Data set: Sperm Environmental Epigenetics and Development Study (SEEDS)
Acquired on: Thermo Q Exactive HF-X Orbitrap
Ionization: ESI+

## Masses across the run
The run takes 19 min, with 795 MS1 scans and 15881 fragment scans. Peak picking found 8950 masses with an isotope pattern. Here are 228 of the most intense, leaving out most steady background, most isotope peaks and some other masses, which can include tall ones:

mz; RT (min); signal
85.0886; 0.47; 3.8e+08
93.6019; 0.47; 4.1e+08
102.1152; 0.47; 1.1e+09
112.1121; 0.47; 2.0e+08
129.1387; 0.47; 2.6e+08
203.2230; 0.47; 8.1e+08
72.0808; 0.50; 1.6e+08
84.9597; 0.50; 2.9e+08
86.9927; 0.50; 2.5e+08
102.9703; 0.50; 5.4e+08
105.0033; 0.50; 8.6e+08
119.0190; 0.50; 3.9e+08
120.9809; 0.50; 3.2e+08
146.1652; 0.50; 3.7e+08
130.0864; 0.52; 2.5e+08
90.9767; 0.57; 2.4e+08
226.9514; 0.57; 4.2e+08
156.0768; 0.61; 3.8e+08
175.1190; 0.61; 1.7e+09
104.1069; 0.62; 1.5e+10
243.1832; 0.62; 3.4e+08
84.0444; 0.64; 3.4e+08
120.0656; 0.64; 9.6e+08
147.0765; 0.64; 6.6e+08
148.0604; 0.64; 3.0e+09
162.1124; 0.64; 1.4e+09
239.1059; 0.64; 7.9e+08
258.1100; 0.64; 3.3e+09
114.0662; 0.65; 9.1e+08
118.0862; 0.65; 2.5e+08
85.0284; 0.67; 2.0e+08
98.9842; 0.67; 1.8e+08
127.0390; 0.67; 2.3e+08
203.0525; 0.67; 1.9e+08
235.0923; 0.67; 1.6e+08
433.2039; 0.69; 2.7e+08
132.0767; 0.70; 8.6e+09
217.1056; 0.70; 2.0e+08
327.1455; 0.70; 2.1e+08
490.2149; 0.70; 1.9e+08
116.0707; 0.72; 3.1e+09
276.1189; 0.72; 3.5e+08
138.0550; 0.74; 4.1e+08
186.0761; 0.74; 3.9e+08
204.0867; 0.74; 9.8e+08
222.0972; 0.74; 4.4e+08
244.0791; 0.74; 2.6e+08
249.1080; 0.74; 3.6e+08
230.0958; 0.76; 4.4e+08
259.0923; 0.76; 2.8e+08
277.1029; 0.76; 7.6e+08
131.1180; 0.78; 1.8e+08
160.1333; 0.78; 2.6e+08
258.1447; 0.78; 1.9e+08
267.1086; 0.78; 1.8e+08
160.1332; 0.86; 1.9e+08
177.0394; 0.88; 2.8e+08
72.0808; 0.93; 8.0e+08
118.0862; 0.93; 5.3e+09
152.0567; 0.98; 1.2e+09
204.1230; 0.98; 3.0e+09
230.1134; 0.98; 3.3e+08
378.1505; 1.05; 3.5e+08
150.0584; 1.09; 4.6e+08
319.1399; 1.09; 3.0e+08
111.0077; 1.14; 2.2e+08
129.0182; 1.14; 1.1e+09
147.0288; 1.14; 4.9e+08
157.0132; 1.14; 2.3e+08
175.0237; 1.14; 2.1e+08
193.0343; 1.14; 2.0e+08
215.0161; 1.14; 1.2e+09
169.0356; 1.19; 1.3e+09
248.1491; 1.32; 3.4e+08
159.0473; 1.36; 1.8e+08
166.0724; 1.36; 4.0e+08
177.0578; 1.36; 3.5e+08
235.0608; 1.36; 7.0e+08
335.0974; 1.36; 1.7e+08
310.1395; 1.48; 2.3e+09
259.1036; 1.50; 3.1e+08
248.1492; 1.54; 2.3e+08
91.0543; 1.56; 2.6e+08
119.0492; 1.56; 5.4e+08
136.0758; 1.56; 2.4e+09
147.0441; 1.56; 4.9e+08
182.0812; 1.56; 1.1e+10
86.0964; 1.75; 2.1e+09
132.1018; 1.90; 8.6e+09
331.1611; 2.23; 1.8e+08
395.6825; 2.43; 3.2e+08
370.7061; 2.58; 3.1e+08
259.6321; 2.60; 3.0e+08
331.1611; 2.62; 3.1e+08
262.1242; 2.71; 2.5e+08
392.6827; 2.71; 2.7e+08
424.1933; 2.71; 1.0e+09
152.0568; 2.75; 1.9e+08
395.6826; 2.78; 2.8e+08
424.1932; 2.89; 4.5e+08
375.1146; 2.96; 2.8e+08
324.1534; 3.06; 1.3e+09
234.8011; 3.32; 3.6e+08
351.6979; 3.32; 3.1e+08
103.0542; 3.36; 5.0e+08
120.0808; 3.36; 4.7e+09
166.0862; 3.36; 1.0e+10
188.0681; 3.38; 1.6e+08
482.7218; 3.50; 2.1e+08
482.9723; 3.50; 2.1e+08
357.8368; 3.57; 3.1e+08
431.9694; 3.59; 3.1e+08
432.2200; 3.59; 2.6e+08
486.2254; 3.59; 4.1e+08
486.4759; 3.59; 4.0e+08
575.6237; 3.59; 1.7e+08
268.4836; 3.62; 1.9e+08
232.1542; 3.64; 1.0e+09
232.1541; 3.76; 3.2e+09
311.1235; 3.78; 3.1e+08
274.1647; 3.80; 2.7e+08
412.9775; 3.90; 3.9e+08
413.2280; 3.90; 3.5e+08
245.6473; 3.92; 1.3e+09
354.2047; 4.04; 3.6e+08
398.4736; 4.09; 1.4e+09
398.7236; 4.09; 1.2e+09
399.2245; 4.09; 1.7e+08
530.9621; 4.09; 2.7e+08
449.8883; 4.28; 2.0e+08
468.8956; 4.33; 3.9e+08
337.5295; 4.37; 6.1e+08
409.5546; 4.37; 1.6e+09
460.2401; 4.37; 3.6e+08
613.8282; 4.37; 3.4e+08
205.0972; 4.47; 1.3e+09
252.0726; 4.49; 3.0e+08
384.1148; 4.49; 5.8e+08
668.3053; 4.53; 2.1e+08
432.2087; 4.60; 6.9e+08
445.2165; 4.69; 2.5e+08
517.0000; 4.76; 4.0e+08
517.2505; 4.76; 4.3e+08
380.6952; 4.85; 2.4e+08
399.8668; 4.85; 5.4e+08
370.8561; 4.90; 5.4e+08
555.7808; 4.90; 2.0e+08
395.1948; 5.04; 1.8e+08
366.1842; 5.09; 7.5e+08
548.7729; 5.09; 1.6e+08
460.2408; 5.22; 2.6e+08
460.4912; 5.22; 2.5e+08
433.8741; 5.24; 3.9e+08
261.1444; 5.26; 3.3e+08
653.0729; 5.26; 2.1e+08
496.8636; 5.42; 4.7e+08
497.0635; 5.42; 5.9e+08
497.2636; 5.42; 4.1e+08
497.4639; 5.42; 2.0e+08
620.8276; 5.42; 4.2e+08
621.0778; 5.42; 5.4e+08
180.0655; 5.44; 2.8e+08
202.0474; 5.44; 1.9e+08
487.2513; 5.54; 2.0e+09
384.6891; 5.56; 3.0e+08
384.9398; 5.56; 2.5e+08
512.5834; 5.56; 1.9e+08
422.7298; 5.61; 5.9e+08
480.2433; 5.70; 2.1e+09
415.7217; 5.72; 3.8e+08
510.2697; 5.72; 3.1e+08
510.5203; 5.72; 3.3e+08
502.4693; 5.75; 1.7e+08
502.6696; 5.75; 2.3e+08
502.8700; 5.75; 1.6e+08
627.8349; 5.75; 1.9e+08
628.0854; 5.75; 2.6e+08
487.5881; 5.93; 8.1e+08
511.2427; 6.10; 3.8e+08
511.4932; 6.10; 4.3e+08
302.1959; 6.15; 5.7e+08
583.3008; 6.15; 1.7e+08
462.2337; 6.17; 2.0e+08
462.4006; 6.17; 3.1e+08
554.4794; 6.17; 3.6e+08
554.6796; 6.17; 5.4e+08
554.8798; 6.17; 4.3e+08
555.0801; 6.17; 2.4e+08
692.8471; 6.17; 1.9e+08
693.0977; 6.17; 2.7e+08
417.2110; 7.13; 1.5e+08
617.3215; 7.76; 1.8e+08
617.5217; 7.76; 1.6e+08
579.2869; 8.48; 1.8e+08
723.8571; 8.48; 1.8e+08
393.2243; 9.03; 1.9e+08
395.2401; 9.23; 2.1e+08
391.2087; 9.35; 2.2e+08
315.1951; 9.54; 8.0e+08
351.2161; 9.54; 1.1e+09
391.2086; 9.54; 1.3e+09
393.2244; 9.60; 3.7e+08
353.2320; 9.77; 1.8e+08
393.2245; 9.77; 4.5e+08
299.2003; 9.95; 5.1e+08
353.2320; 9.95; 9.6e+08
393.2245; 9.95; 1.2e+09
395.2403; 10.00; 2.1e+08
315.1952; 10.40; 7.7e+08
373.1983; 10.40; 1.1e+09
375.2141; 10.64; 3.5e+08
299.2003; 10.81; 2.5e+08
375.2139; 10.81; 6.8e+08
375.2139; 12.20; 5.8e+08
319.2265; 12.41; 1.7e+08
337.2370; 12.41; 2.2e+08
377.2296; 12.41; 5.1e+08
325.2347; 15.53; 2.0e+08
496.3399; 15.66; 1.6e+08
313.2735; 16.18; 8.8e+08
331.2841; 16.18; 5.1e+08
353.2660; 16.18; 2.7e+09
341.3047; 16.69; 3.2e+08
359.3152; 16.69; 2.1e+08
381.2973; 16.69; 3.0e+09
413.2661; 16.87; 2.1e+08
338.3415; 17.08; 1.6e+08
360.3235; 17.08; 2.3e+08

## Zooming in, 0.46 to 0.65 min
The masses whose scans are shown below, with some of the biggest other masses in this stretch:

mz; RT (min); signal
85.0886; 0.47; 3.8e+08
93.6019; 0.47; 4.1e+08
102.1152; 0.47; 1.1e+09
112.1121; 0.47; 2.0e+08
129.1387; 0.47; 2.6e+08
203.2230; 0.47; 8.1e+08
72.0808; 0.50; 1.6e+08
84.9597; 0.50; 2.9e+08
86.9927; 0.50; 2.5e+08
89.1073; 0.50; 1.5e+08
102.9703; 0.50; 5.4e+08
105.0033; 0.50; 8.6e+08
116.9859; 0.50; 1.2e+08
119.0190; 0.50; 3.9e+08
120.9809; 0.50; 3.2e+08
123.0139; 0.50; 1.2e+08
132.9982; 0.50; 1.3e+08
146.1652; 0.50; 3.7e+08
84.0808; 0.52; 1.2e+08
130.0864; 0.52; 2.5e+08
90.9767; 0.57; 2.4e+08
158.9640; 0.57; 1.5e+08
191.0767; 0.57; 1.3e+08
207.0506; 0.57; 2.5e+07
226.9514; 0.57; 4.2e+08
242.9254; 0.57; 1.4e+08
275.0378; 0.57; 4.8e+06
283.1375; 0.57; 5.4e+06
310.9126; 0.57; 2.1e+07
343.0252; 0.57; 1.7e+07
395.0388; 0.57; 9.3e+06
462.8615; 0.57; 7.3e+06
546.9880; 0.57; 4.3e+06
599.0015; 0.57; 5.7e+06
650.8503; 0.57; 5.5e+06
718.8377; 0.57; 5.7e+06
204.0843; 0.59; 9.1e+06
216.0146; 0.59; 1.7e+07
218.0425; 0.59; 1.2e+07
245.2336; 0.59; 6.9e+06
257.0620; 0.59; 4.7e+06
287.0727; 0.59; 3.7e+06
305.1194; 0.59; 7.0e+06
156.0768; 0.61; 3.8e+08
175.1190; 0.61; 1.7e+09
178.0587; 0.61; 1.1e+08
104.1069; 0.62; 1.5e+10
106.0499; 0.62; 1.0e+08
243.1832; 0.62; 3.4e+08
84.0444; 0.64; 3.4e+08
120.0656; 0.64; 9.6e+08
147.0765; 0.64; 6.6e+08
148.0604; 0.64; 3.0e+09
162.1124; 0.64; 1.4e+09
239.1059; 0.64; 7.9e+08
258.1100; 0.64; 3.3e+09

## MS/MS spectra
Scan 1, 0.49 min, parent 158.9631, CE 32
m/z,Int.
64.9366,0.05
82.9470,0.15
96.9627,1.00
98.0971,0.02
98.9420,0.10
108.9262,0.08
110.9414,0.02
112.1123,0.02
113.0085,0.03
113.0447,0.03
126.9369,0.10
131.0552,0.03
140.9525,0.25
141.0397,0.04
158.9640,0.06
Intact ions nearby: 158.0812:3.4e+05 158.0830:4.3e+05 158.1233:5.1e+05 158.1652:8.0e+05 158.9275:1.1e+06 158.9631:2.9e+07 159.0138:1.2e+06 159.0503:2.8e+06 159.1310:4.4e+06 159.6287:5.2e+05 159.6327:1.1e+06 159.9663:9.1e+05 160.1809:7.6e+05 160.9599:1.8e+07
Likely salt cluster ion.

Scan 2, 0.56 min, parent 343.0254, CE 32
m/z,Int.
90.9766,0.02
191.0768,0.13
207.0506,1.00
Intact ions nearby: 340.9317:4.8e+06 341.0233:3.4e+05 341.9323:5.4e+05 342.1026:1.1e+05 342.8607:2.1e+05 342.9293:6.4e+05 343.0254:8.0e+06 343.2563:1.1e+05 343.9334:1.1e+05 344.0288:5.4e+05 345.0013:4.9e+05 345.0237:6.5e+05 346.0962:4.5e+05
Ion C11H15BrF3N2O2+; neutral C11H14BrF3N2O2, RDBE 4; structure open.
Assigned peaks: 207.0506 C8H8F3NO2+•

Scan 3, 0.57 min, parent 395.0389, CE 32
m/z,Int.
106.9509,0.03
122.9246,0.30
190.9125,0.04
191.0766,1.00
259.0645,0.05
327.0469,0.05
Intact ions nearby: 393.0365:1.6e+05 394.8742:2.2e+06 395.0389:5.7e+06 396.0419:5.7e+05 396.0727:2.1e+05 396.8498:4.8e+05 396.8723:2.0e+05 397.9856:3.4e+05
Ranked ion formulas (unconfirmed): C12H15N2O11S+ 0.20. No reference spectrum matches.

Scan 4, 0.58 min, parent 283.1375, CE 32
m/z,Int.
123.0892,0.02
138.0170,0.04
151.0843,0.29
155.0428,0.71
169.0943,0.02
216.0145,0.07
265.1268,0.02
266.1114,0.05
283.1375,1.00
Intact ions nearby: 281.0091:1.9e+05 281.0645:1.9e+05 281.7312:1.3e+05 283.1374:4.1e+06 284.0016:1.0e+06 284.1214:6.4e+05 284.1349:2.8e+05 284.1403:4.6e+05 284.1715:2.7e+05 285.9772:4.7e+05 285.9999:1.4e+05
Ion C10H20N4NaO4+, likely [M+Na]+ of C10H20N4O4; structure open. Likely class: Carboxylic acids and derivatives.
Possible structures for C10H20N4O4 [M+Na]+ (probability): 21% Lys-Asn, NCCCCC(N)C(=O)NC(CC(N)=O)C(=O)O | 79% not listed
Assigned peaks: 151.0843 C6H12N2NaO+ | 155.0428 C4H8N2NaO3+ | 266.1114 C10H17N3NaO4+ | 283.1375 C10H20N4NaO4+ (precursor)

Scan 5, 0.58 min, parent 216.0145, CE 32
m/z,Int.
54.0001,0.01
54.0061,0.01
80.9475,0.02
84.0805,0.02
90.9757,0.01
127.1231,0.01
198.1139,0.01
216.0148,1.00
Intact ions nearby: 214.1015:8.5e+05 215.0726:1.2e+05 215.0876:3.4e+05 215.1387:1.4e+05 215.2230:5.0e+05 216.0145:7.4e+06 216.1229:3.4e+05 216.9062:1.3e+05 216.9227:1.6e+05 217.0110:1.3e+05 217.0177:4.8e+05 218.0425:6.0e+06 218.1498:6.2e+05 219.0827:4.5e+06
Likely inorganic or metal-containing ion. A better scan would help confirm this.

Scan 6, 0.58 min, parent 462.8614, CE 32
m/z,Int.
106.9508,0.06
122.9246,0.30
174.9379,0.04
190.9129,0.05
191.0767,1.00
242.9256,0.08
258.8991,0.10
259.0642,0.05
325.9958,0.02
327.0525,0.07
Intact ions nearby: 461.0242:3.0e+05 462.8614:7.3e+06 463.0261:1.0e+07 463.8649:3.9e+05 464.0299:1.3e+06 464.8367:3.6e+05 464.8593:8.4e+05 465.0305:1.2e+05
Reads as salt cluster ion (C6O6F9Na2K2+). The spectrum may be mixed.

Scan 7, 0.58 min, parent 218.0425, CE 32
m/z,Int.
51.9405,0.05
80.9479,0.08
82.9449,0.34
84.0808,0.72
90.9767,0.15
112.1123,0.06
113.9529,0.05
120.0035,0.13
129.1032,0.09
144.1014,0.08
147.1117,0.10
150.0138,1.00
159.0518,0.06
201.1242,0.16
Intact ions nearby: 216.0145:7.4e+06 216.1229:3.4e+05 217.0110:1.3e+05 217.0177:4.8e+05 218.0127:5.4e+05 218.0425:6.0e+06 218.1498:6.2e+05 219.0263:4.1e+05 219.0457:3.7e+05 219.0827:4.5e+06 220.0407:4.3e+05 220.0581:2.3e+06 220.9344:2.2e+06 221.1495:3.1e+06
Ion formula C9H9NNaO4+; adduct and structure open. Another ion of the same compound would help confirm this. Some main peaks are unassigned, so the spectrum may be mixed.

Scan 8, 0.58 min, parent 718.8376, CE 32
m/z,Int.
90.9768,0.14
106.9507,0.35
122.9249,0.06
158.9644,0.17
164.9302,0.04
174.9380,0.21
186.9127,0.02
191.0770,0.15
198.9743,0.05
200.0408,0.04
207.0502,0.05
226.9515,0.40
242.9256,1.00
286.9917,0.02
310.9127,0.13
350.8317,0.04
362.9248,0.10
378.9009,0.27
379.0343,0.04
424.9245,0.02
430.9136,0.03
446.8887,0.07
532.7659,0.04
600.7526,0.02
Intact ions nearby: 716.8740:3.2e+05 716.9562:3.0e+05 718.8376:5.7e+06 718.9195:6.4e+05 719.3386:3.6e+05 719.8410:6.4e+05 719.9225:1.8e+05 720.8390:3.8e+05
Reads as salt cluster ion (C10H10O20Na10K+).

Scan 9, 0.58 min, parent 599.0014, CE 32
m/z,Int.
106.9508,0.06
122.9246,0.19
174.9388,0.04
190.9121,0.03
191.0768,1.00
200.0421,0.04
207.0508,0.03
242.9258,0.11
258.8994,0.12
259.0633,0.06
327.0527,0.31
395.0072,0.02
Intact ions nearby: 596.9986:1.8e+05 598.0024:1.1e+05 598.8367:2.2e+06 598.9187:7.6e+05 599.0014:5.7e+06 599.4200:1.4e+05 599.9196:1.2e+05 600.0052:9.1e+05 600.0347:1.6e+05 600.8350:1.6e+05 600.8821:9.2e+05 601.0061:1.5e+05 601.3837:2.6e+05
Likely inorganic or metal-containing ion. A better scan would help confirm this.

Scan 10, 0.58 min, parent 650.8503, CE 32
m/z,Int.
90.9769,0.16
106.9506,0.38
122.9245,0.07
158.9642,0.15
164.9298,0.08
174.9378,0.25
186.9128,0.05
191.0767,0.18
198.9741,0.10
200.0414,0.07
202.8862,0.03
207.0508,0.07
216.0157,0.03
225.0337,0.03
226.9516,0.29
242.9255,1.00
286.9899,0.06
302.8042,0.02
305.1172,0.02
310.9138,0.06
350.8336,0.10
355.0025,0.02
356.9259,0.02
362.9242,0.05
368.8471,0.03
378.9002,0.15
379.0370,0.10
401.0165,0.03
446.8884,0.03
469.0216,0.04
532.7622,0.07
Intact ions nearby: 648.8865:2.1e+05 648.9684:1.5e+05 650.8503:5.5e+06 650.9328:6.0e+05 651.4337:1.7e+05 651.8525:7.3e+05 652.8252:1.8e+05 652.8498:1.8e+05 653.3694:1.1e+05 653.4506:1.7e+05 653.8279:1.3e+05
Likely inorganic or metal-containing ion.

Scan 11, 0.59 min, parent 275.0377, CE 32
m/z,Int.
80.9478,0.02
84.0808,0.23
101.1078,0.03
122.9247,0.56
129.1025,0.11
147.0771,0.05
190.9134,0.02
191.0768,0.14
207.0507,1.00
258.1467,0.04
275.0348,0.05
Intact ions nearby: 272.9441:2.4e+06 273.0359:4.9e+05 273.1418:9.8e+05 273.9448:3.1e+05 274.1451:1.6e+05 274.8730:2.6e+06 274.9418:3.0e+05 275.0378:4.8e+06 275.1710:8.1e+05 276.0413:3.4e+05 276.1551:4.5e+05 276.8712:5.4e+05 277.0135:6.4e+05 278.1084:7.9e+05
No formula scored well. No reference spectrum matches.

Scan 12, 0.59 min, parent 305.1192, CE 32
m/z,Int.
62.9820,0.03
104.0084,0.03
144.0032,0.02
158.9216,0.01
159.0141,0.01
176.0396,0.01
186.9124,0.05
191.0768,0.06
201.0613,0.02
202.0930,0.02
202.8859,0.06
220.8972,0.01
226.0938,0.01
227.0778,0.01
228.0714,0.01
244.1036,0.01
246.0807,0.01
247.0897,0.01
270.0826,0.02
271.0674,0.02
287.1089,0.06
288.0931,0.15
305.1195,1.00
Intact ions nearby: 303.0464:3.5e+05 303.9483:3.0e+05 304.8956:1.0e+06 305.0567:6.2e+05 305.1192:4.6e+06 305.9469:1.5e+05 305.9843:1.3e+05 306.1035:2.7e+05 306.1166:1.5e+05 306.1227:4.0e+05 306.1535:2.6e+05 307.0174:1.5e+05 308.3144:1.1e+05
Comes out with scan 4, and the two masses fit one molecule, C10H20N4O4, as [M+Na]+ there and [M+2Na-H]+ here. Without that clue: Losses from the precursor: NH3 to 288.0931, H2O to 287.1089, H2O + NH3 to 270.0826. No formula scored well. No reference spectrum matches.

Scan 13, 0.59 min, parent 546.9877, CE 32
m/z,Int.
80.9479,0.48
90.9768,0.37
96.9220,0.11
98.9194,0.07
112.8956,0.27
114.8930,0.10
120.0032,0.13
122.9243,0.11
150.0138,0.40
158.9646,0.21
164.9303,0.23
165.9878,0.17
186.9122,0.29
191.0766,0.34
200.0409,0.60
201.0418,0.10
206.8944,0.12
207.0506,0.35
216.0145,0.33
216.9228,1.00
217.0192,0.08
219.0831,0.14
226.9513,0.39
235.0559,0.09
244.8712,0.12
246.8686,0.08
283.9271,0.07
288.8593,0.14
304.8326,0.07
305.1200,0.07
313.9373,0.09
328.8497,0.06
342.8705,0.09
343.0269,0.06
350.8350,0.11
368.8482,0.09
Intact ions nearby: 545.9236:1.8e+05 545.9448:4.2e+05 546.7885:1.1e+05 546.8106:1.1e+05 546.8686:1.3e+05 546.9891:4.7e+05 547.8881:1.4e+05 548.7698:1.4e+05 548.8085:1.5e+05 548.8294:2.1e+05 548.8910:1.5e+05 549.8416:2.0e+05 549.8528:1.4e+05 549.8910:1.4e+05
Likely inorganic or metal-containing ion.

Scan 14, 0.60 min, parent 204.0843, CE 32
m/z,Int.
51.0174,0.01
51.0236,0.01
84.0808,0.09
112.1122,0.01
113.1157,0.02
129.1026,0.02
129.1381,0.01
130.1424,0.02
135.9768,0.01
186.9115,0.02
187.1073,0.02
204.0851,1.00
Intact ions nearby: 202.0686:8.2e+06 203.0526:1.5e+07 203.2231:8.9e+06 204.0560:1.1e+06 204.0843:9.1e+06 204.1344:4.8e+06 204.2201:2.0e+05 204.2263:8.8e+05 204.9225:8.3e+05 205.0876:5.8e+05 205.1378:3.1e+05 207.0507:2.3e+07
No formula scored well. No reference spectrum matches.

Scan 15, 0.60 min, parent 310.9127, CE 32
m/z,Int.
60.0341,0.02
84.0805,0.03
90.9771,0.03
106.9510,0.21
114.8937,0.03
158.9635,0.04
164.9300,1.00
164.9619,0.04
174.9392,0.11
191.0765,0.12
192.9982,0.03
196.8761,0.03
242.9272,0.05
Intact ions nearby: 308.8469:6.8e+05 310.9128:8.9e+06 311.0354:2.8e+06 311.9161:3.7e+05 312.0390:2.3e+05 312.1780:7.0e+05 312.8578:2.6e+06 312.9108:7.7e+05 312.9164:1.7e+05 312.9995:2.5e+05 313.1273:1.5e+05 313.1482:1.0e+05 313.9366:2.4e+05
Likely inorganic or metal-containing ion.

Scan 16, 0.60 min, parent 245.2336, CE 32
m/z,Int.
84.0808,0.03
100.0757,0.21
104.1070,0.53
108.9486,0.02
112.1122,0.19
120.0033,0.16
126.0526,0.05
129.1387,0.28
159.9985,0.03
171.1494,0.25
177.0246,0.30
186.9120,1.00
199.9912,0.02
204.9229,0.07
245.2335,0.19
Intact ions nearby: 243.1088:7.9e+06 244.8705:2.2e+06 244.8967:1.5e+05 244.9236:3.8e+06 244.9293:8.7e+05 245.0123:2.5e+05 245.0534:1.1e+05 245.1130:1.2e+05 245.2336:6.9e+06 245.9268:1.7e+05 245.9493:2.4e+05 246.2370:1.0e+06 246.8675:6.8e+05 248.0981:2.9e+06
Ion formula C12H29N4O+; adduct and structure open. The spectrum may be mixed.

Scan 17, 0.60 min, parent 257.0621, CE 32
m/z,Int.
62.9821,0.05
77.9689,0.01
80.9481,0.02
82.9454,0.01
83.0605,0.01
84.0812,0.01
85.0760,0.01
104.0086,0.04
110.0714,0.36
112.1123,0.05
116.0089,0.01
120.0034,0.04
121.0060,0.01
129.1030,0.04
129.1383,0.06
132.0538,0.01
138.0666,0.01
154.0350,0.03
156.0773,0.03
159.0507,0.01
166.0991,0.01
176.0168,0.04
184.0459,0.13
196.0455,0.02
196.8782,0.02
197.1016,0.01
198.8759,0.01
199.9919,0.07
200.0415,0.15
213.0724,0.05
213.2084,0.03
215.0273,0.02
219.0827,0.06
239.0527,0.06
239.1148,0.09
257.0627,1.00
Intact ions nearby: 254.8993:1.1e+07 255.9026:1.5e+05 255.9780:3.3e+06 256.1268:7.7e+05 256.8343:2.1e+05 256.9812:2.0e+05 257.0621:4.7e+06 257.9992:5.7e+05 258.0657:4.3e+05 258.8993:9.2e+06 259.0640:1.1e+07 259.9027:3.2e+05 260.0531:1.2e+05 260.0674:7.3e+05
Losses from the precursor: H2O to 239.0527, CO2 to 213.0724. No formula scored well. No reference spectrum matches.

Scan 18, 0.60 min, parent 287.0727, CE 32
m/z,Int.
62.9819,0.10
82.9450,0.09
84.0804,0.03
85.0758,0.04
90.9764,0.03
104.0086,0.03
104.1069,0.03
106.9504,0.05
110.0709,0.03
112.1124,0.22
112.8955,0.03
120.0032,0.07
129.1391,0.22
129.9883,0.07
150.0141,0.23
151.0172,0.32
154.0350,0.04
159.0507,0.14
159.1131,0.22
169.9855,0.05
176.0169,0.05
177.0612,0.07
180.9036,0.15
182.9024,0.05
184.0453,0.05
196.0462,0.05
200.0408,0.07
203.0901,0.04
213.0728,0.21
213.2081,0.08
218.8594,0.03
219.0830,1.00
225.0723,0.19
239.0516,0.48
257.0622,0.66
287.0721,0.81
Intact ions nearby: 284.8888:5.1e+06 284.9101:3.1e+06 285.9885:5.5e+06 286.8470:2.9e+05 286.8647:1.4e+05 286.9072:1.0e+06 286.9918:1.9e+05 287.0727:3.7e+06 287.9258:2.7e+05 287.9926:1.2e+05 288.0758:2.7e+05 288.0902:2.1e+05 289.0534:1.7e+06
Losses from the precursor: CH2O to 257.0622, C2H2O3 to 213.0728. No formula scored well. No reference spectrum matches.

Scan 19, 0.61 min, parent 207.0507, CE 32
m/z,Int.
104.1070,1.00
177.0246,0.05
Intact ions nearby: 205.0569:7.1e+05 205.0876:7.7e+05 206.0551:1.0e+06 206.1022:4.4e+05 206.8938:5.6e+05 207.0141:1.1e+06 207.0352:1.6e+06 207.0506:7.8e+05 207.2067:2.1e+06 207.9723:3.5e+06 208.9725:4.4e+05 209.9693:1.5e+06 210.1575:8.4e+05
Elutes with scan 2, which has this ion among its fragments, so it may be a piece broken off in the ion source. From this scan alone: Best ion formula, uncertain: C6H13KN2NaO2+. Another ion of the same compound would help confirm this. Some main peaks are unassigned, so the spectrum may be mixed. The spectrum may be mixed.

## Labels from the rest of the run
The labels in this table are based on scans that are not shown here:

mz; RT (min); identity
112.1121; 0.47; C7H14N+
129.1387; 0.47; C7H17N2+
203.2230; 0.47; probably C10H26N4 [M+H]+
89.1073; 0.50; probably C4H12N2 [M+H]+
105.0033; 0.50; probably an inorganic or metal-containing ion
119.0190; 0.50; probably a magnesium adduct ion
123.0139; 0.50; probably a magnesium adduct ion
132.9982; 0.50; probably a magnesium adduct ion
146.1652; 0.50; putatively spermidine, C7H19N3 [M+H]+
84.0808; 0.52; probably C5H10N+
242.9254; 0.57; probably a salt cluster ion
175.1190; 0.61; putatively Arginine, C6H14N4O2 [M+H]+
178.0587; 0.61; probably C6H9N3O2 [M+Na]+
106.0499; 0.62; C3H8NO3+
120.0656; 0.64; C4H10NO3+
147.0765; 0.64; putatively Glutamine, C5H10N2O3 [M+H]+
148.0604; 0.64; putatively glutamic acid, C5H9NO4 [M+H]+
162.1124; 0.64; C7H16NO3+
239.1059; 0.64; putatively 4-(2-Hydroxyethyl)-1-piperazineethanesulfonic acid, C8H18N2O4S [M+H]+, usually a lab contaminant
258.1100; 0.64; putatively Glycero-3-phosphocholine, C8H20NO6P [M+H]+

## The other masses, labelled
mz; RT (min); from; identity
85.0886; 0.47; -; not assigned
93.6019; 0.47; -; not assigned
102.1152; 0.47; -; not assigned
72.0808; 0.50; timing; probably [M+H-NH3]+ of the molecule that gives 89.1073 (C4H12N2)
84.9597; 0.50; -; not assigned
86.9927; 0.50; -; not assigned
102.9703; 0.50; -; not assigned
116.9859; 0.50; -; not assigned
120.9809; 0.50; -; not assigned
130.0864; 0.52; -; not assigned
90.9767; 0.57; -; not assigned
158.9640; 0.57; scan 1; probably a salt cluster ion
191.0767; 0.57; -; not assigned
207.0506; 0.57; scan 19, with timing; C6H13KN2NaO2+, probably an in-source fragment of the molecule that gives 343.0252 (C11H15BrF3N2O2+)
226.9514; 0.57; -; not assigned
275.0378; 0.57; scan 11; not assigned
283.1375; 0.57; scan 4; probably C10H20N4O4 [M+Na]+
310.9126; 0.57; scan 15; probably an inorganic or metal-containing ion
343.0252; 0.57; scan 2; C11H15BrF3N2O2+
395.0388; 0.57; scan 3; not assigned
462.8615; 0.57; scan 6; probably a salt cluster ion
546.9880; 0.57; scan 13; probably an inorganic or metal-containing ion
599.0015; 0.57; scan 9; probably an inorganic or metal-containing ion
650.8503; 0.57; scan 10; probably an inorganic or metal-containing ion
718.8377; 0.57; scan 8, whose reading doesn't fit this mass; not assigned
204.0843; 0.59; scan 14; not assigned
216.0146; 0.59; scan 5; probably an inorganic or metal-containing ion
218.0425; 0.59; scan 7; probably C9H9NNaO4+ (the spectrum may be mixed)
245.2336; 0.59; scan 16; probably C12H29N4O+ (the spectrum may be mixed)
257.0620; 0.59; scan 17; not assigned
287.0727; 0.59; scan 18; not assigned
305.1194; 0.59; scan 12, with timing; probably [M+2Na-H]+ of the molecule that gives 283.1375 (C10H20N4O4)
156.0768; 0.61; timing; probably [M+H]+ of the molecule that gives 178.0587 (C6H9N3O2)
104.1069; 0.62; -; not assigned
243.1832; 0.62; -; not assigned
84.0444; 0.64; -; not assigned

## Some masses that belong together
- At 0.50 min, 2 masses probably come from one molecule, C4H12N2: 89.1073 [M+H]+ and 72.0808 [M+H-NH3]+.
- At 0.57 min, 2 masses probably come from one molecule, C10H20N4O4: 283.1375 [M+Na]+ and 305.1194 [M+2Na-H]+.
- At 0.61 min, 2 masses probably come from one molecule, C6H9N3O2: 178.0587 [M+Na]+ and 156.0768 [M+H]+.